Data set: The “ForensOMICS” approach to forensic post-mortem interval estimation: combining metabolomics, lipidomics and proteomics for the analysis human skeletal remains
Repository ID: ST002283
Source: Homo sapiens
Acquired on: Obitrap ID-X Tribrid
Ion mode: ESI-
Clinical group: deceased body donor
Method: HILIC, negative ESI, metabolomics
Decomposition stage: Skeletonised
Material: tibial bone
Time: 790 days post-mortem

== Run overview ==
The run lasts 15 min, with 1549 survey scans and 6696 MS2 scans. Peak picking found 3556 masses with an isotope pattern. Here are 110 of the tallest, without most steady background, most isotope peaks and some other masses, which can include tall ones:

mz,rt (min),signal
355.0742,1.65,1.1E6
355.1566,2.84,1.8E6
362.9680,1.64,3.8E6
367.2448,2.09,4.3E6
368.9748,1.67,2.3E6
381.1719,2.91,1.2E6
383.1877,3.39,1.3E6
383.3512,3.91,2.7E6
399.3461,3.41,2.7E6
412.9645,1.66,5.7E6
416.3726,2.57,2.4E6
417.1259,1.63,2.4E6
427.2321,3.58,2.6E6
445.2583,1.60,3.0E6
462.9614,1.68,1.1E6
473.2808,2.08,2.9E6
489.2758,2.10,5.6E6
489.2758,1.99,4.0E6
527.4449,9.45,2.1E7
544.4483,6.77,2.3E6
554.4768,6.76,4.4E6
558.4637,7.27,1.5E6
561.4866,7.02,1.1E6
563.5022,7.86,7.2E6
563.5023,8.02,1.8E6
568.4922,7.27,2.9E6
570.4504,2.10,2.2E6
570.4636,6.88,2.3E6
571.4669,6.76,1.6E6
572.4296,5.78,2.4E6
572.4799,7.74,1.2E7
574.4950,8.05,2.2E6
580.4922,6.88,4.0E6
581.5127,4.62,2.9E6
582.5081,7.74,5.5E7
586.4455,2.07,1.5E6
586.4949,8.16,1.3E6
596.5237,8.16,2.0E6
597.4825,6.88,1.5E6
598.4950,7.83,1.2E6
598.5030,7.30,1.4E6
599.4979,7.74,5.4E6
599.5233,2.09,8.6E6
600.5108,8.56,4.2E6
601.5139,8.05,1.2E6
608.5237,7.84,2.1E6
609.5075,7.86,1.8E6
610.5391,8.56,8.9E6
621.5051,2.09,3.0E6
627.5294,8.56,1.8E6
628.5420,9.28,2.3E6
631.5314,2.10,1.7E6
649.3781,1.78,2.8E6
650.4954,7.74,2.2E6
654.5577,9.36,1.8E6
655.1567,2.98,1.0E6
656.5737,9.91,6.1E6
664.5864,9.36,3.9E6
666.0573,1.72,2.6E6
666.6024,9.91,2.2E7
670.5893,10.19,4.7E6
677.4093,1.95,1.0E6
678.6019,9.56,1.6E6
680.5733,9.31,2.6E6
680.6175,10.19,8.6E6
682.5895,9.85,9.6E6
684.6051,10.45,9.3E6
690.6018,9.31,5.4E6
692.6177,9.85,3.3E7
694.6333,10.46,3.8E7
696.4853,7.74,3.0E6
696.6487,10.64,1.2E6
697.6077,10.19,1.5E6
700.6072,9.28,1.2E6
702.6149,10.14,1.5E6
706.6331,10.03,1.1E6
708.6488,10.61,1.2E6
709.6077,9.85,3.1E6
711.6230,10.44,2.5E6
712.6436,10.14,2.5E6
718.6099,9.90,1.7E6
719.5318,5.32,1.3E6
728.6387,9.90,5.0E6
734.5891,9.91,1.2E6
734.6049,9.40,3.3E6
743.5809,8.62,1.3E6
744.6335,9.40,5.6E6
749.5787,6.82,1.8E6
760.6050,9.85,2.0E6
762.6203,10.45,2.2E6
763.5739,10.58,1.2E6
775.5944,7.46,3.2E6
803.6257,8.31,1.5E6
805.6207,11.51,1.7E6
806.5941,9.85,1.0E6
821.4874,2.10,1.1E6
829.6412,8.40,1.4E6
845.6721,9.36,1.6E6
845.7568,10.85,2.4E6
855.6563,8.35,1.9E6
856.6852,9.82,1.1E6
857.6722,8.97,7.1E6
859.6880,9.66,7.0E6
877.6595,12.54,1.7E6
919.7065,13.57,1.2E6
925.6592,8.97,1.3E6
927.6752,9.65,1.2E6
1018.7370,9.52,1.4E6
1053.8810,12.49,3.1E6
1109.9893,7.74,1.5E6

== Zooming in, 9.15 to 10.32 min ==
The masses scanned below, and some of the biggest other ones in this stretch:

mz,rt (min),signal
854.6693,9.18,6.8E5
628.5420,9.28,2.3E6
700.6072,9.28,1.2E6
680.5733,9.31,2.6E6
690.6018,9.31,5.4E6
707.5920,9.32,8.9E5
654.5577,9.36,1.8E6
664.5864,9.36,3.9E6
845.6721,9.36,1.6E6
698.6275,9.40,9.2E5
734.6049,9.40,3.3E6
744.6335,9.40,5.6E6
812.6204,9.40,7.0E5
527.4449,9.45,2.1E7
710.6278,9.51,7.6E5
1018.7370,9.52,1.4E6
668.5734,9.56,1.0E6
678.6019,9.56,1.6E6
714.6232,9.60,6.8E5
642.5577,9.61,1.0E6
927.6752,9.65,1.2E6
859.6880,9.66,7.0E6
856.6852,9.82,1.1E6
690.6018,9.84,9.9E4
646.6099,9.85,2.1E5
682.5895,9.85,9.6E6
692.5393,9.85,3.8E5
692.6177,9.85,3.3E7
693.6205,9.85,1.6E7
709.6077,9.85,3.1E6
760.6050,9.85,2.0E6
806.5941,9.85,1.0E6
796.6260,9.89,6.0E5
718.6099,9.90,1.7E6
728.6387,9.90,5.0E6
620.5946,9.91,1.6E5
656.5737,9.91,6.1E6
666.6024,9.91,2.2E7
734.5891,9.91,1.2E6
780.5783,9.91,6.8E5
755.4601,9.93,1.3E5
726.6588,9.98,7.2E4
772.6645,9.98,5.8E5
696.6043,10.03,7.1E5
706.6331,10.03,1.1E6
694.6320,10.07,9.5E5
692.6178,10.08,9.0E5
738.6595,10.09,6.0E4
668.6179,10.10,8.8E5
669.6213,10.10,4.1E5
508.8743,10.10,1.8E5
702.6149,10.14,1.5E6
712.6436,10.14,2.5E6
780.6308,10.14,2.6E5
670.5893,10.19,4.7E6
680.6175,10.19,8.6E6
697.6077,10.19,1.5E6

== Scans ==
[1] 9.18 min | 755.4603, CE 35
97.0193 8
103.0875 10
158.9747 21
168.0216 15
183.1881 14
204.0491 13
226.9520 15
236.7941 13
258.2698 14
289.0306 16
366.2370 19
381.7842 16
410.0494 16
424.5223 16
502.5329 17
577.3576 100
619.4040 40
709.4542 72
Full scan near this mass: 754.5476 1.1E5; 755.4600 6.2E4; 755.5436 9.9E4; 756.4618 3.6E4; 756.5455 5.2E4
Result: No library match. Formula: undetermined. Neutral losses: CH2O2 to 709.4542. The spectrum may be mixed.

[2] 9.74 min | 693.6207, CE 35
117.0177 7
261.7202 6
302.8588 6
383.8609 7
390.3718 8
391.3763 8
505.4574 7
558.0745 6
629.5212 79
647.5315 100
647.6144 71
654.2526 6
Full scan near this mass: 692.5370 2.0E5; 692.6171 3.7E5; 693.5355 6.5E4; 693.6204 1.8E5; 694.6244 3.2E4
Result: Composition C43H82NO5-; not identified further. The selected precursor is its M+1 isotope peak.

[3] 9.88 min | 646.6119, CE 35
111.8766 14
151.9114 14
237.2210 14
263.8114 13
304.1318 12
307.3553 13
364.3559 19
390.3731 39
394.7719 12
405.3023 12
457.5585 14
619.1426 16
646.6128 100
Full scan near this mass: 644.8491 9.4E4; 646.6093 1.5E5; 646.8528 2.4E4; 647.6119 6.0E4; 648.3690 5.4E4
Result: Likely the lipid Cer 42:2;O2 (C42H81NO3, [M-H]-).

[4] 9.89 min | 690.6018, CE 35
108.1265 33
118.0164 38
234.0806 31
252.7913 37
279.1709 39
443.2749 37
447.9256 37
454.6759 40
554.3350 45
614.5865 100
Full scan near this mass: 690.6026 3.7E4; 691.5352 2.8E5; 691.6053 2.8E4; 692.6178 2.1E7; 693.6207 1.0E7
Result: Best ion formula, uncertain: C41H81NNaO5-. Another ion of the same compound would help confirm this. Much of the strong signal is not assigned to this ion.

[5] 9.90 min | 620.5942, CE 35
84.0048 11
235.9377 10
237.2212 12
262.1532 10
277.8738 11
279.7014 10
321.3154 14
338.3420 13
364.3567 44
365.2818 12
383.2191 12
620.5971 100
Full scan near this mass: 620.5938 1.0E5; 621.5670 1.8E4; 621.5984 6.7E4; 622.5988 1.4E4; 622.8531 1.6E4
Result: Likely the lipid Cer 40:1;O2 (C40H79NO3, [M-H]-).
Peaks:
  237.2212 = C16H29O-
  321.3154 = C22H41O-
  338.3420 = C22H44NO-
  364.3567 = C24H46NO-
  620.5971 = precursor

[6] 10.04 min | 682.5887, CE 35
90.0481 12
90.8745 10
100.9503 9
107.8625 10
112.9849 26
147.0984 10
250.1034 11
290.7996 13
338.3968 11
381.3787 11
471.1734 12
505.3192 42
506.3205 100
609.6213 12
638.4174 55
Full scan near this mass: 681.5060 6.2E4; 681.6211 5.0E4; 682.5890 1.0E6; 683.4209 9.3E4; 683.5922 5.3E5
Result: Best ion formula, uncertain: C42H81ClNO3-. Another ion of the same compound would help confirm this. Much of the strong signal is not assigned to this ion.

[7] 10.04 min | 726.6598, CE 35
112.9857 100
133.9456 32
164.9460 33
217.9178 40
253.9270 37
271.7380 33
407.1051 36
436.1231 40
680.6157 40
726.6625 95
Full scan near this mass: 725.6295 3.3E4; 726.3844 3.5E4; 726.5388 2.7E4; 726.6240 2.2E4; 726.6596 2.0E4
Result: Best ion formula, uncertain: C44H88NO6-. Another ion of the same compound would help confirm this. Much of the strong signal is not assigned to this ion. The spectrum may be mixed.

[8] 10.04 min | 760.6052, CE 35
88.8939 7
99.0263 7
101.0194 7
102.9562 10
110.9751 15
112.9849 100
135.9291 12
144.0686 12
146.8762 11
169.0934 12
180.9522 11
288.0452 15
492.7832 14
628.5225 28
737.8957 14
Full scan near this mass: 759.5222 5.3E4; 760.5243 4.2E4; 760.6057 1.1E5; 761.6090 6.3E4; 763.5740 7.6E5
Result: Appears at about the same time as scan 3, and together they fit one molecule, C42H81NO3, as [M-H]- there and [M+CF3COO]- here. Going by this scan only: Best ion formula, uncertain: C44H83NNaO7-. Another ion of the same compound would help confirm this.
Peaks:
  112.9849 = C2H2NaO4-
  628.5225 = C38H71NNaO4-

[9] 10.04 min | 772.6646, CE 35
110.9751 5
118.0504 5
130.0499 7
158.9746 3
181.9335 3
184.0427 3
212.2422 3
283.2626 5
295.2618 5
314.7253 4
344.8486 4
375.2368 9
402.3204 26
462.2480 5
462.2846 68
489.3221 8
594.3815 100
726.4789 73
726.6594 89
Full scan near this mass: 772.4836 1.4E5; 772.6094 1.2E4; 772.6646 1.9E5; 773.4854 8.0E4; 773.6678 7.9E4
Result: Best ion formula, uncertain: C45H90NO8-. A better scan would help confirm this. Much of the strong signal is not assigned to this ion.

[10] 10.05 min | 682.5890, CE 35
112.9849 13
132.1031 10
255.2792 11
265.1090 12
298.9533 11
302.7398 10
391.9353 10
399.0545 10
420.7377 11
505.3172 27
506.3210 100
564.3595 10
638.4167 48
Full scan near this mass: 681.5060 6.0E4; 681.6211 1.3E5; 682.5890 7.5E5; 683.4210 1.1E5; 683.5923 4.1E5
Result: Best ion formula, uncertain: C42H81ClNO3-. Another ion of the same compound would help confirm this. Much of the strong signal is not assigned to this ion.

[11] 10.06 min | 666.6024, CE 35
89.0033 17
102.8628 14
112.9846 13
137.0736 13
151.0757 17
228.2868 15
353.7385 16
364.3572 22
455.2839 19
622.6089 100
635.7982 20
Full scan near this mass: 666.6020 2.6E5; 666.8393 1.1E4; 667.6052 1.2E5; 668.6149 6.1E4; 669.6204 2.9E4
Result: Elutes with scan 5, and the two masses fit one molecule, C40H79NO3, as [M-H]- there and [M+HCOO]- here. So this ion is probably C41H80NO5-.
Peaks:
  151.0757 = C9H11O2-
  364.3572 = C24H46NO-
  622.6089 = C40H80NO3- (loss of CO2)

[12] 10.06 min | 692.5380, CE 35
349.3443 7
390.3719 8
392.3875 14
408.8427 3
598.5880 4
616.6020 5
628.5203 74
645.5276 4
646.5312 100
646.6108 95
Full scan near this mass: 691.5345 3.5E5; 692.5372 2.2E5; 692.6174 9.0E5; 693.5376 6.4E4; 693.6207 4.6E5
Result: Reads as inorganic or metal-containing ion. A better scan would help confirm this. The spectrum may be mixed.

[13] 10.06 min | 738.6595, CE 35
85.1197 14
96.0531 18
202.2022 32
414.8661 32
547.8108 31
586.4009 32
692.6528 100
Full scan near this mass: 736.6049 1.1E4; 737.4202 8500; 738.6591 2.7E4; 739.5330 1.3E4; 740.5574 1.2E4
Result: Best ion formula, uncertain: C45H88NO6-. Much of the strong signal is not assigned to this ion.

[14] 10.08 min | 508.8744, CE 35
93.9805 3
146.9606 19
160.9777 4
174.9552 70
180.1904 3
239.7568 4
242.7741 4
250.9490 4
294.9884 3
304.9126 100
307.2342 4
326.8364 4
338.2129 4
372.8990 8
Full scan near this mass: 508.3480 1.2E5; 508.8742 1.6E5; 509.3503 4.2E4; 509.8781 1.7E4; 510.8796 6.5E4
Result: Reads as inorganic or metal-containing ion. The spectrum may be mixed.

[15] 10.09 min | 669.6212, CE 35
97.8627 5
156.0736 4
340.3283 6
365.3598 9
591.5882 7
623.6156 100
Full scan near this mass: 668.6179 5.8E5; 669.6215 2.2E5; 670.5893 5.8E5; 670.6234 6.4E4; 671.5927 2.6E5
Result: Composition C41H82NO5-; not identified further. Class: Sphingolipids. The selected precursor is its M+1 isotope peak.

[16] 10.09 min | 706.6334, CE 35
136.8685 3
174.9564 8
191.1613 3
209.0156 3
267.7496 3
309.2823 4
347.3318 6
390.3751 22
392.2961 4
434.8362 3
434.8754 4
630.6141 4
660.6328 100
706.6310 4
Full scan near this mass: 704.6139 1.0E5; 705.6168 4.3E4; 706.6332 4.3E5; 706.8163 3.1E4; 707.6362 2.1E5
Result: A weak lead: Cer 43:2;O2, C43H83NO3, [M+HCOO]-.
Peaks:
  347.3318 = C24H43O-
  390.3751 = C26H48NO-
  660.6328 = C43H82NO3- (loss of CH2O2)
  706.6310 = precursor

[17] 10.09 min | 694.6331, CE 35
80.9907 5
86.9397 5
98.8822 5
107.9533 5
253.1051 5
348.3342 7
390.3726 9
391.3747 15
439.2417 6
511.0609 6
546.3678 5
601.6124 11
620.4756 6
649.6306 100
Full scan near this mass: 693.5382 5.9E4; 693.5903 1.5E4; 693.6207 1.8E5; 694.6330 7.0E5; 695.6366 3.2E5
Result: Composition C43H84NO5-; not identified further. Class: Sphingolipids. A better scan would help confirm this.
Peaks:
  390.3726 = C26H48NO-

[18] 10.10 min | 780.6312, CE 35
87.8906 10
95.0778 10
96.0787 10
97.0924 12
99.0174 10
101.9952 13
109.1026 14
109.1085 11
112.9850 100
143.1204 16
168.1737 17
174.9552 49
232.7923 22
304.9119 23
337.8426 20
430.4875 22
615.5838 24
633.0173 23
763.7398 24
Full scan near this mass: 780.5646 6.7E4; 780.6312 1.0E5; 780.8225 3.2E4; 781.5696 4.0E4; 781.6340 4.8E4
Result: Composition C44H87NNaO8-; not identified further. Another ion of the same compound would help confirm this. Much of the strong signal is not assigned to this ion.

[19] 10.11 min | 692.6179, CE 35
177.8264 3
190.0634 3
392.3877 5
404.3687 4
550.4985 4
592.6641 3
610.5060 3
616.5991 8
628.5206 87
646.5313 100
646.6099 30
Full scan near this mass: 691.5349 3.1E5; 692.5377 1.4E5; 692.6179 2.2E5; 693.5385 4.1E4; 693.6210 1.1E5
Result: Composition C43H82NO5-; not identified further. Much of the strong signal is not assigned to this ion.

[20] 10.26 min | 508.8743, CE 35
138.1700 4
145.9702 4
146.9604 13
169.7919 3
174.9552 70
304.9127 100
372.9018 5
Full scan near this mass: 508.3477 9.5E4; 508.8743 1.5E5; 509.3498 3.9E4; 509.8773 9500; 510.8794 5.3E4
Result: Reads as inorganic or metal-containing ion.

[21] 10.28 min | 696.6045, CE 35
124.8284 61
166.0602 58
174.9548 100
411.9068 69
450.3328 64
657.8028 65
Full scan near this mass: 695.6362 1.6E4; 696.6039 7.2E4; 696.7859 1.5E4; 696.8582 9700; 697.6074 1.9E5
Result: Comes out with scan 16, and the two masses fit one molecule, C43H83NO3, as [M+HCOO]- there and [M+Cl]- here. Going by this scan only: Reads as inorganic or metal-containing ion.

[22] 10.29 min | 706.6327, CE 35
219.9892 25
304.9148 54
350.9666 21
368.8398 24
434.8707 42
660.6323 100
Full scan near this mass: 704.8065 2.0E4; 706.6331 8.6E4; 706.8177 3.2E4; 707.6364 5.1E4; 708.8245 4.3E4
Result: Ion C44H84NO5-, likely [M+HCOO]- of C43H83NO3; structure open. Much of the strong signal is not assigned to this ion.

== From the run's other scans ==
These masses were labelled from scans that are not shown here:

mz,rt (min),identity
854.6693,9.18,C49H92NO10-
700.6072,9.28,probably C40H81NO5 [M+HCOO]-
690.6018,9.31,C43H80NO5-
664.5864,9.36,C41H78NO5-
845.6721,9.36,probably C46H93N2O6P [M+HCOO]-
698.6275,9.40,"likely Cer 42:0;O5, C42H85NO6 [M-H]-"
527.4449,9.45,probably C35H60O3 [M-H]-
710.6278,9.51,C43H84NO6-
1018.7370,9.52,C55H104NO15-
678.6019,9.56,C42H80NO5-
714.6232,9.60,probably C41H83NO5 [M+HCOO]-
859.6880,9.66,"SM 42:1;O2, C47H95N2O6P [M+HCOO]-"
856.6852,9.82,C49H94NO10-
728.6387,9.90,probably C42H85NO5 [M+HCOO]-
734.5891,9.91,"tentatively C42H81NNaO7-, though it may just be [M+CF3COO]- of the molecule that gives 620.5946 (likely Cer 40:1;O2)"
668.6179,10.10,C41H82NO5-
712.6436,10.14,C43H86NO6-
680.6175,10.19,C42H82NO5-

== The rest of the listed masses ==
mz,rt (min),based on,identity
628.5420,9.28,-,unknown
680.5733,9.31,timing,probably [M+Cl]- of the molecule that gives 690.6018 (C42H79NO3)
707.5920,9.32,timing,probably [M+NO3]- of the molecule that gives 690.6018 (C42H79NO3)
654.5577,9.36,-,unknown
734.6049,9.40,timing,probably [M+Cl]- of the molecule that gives 698.6275 (likely Cer 42:0;O5)
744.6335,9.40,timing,probably [M+HCOO]- of the molecule that gives 698.6275 (likely Cer 42:0;O5)
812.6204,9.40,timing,probably [M+CF3COO]- of the molecule that gives 698.6275 (likely Cer 42:0;O5)
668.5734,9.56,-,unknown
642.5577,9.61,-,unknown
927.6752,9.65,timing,probably [M+HCOO+HCOONa]- of the molecule that gives 859.6880 (SM 42:1;O2)
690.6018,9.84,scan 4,tentatively C41H81NNaO5- (the spectrum may be mixed)
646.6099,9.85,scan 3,"likely Cer 42:2;O2, C42H81NO3 [M-H]-"
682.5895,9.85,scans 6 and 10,tentatively C42H81ClNO3- (the spectrum may be mixed)
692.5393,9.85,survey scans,probably an isotope peak of 691.5347
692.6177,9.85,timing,probably [M+HCOO]- of the molecule that gives 646.6099 (likely Cer 42:2;O2)
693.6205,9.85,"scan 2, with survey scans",probably an isotope peak of 692.6177
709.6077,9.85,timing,probably [M+NO3]- of the molecule that gives 646.6099 (likely Cer 42:2;O2)
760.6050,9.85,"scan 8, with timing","tentatively C44H83NNaO7-, though it may just be [M+CF3COO]- of the molecule that gives 646.6099 (likely Cer 42:2;O2)"
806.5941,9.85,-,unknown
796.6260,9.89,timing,probably [M+HCOO+HCOONa]- of the molecule that gives 728.6387 (C42H85NO5)
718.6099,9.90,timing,probably [M+Cl]- of the molecule that gives 728.6387 (C42H85NO5)
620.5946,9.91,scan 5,"likely Cer 40:1;O2, C40H79NO3 [M-H]-"
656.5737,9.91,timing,probably [M+Cl]- of the molecule that gives 620.5946 (likely Cer 40:1;O2)
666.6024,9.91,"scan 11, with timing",probably [M+HCOO]- of the molecule that gives 620.5946 (likely Cer 40:1;O2)
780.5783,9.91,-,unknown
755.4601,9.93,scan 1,unknown
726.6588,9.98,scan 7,tentatively C44H88NO6- (the spectrum may be mixed)
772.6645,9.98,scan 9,tentatively C45H90NO8- (the spectrum may be mixed)
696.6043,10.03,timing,probably [M+Cl]- of the molecule that gives 706.6331 (tentatively Cer 43:2;O2)
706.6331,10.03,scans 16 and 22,"tentatively Cer 43:2;O2, C43H83NO3 [M+HCOO]-"
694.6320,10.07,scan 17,probably C43H84NO5-
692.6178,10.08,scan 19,probably C43H82NO5- (the spectrum may be mixed)
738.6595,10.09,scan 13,tentatively C45H88NO6- (the spectrum may be mixed)
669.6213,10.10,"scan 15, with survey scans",probably an isotope peak of 668.6179
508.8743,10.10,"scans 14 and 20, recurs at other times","probably an inorganic or metal-containing ion (perhaps background, or a peak's tail)"
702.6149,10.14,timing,probably [M+Cl]- of the molecule that gives 712.6436 (C42H85NO4)
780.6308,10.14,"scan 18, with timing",probably [M+HCOO+HCOONa]- of the molecule that gives 712.6436 (C42H85NO4)
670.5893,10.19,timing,probably [M+Cl]- of the molecule that gives 680.6175 (C41H81NO3)
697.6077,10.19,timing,probably [M+NO3]- of the molecule that gives 680.6175 (C41H81NO3)

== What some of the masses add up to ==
- At 9.31 min, 3 masses probably come from one molecule, C42H79NO3: 690.6018 [M+HCOO]-, 680.5733 [M+Cl]- and 707.5920 [M+NO3]-.
- At 9.40 min, 4 masses probably come from one molecule, likely Cer 42:0;O5 (C42H85NO6): 698.6275 [M-H]-, 744.6335 [M+HCOO]-, 734.6049 [M+Cl]- and 812.6204 [M+CF3COO]-.
- At 9.66 min, 2 masses probably come from one molecule, SM 42:1;O2 (C47H95N2O6P): 859.6880 [M+HCOO]- and 927.6752 [M+HCOO+HCOONa]-.
- At 9.85 min, 3 masses probably come from one molecule, likely Cer 42:2;O2 (C42H81NO3): 646.6099 [M-H]-, 692.6177 [M+HCOO]- and 709.6077 [M+NO3]-.
- At 9.90 min, 3 masses probably come from one molecule, C42H85NO5: 728.6387 [M+HCOO]-, 718.6099 [M+Cl]- and 796.6260 [M+HCOO+HCOONa]-.
- At 9.91 min, 3 masses probably come from one molecule, likely Cer 40:1;O2 (C40H79NO3): 620.5946 [M-H]-, 666.6024 [M+HCOO]- and 656.5737 [M+Cl]-.
- At 10.03 min, 2 masses probably come from one molecule, tentatively Cer 43:2;O2 (C43H83NO3): 706.6331 [M+HCOO]- and 696.6043 [M+Cl]-.
- At 10.14 min, 3 masses probably come from one molecule, C42H85NO4: 712.6436 [M+HCOO]-, 702.6149 [M+Cl]- and 780.6308 [M+HCOO+HCOONa]-.
- At 10.19 min, 3 masses probably come from one molecule, C41H81NO3: 680.6175 [M+HCOO]-, 670.5893 [M+Cl]- and 697.6077 [M+NO3]-.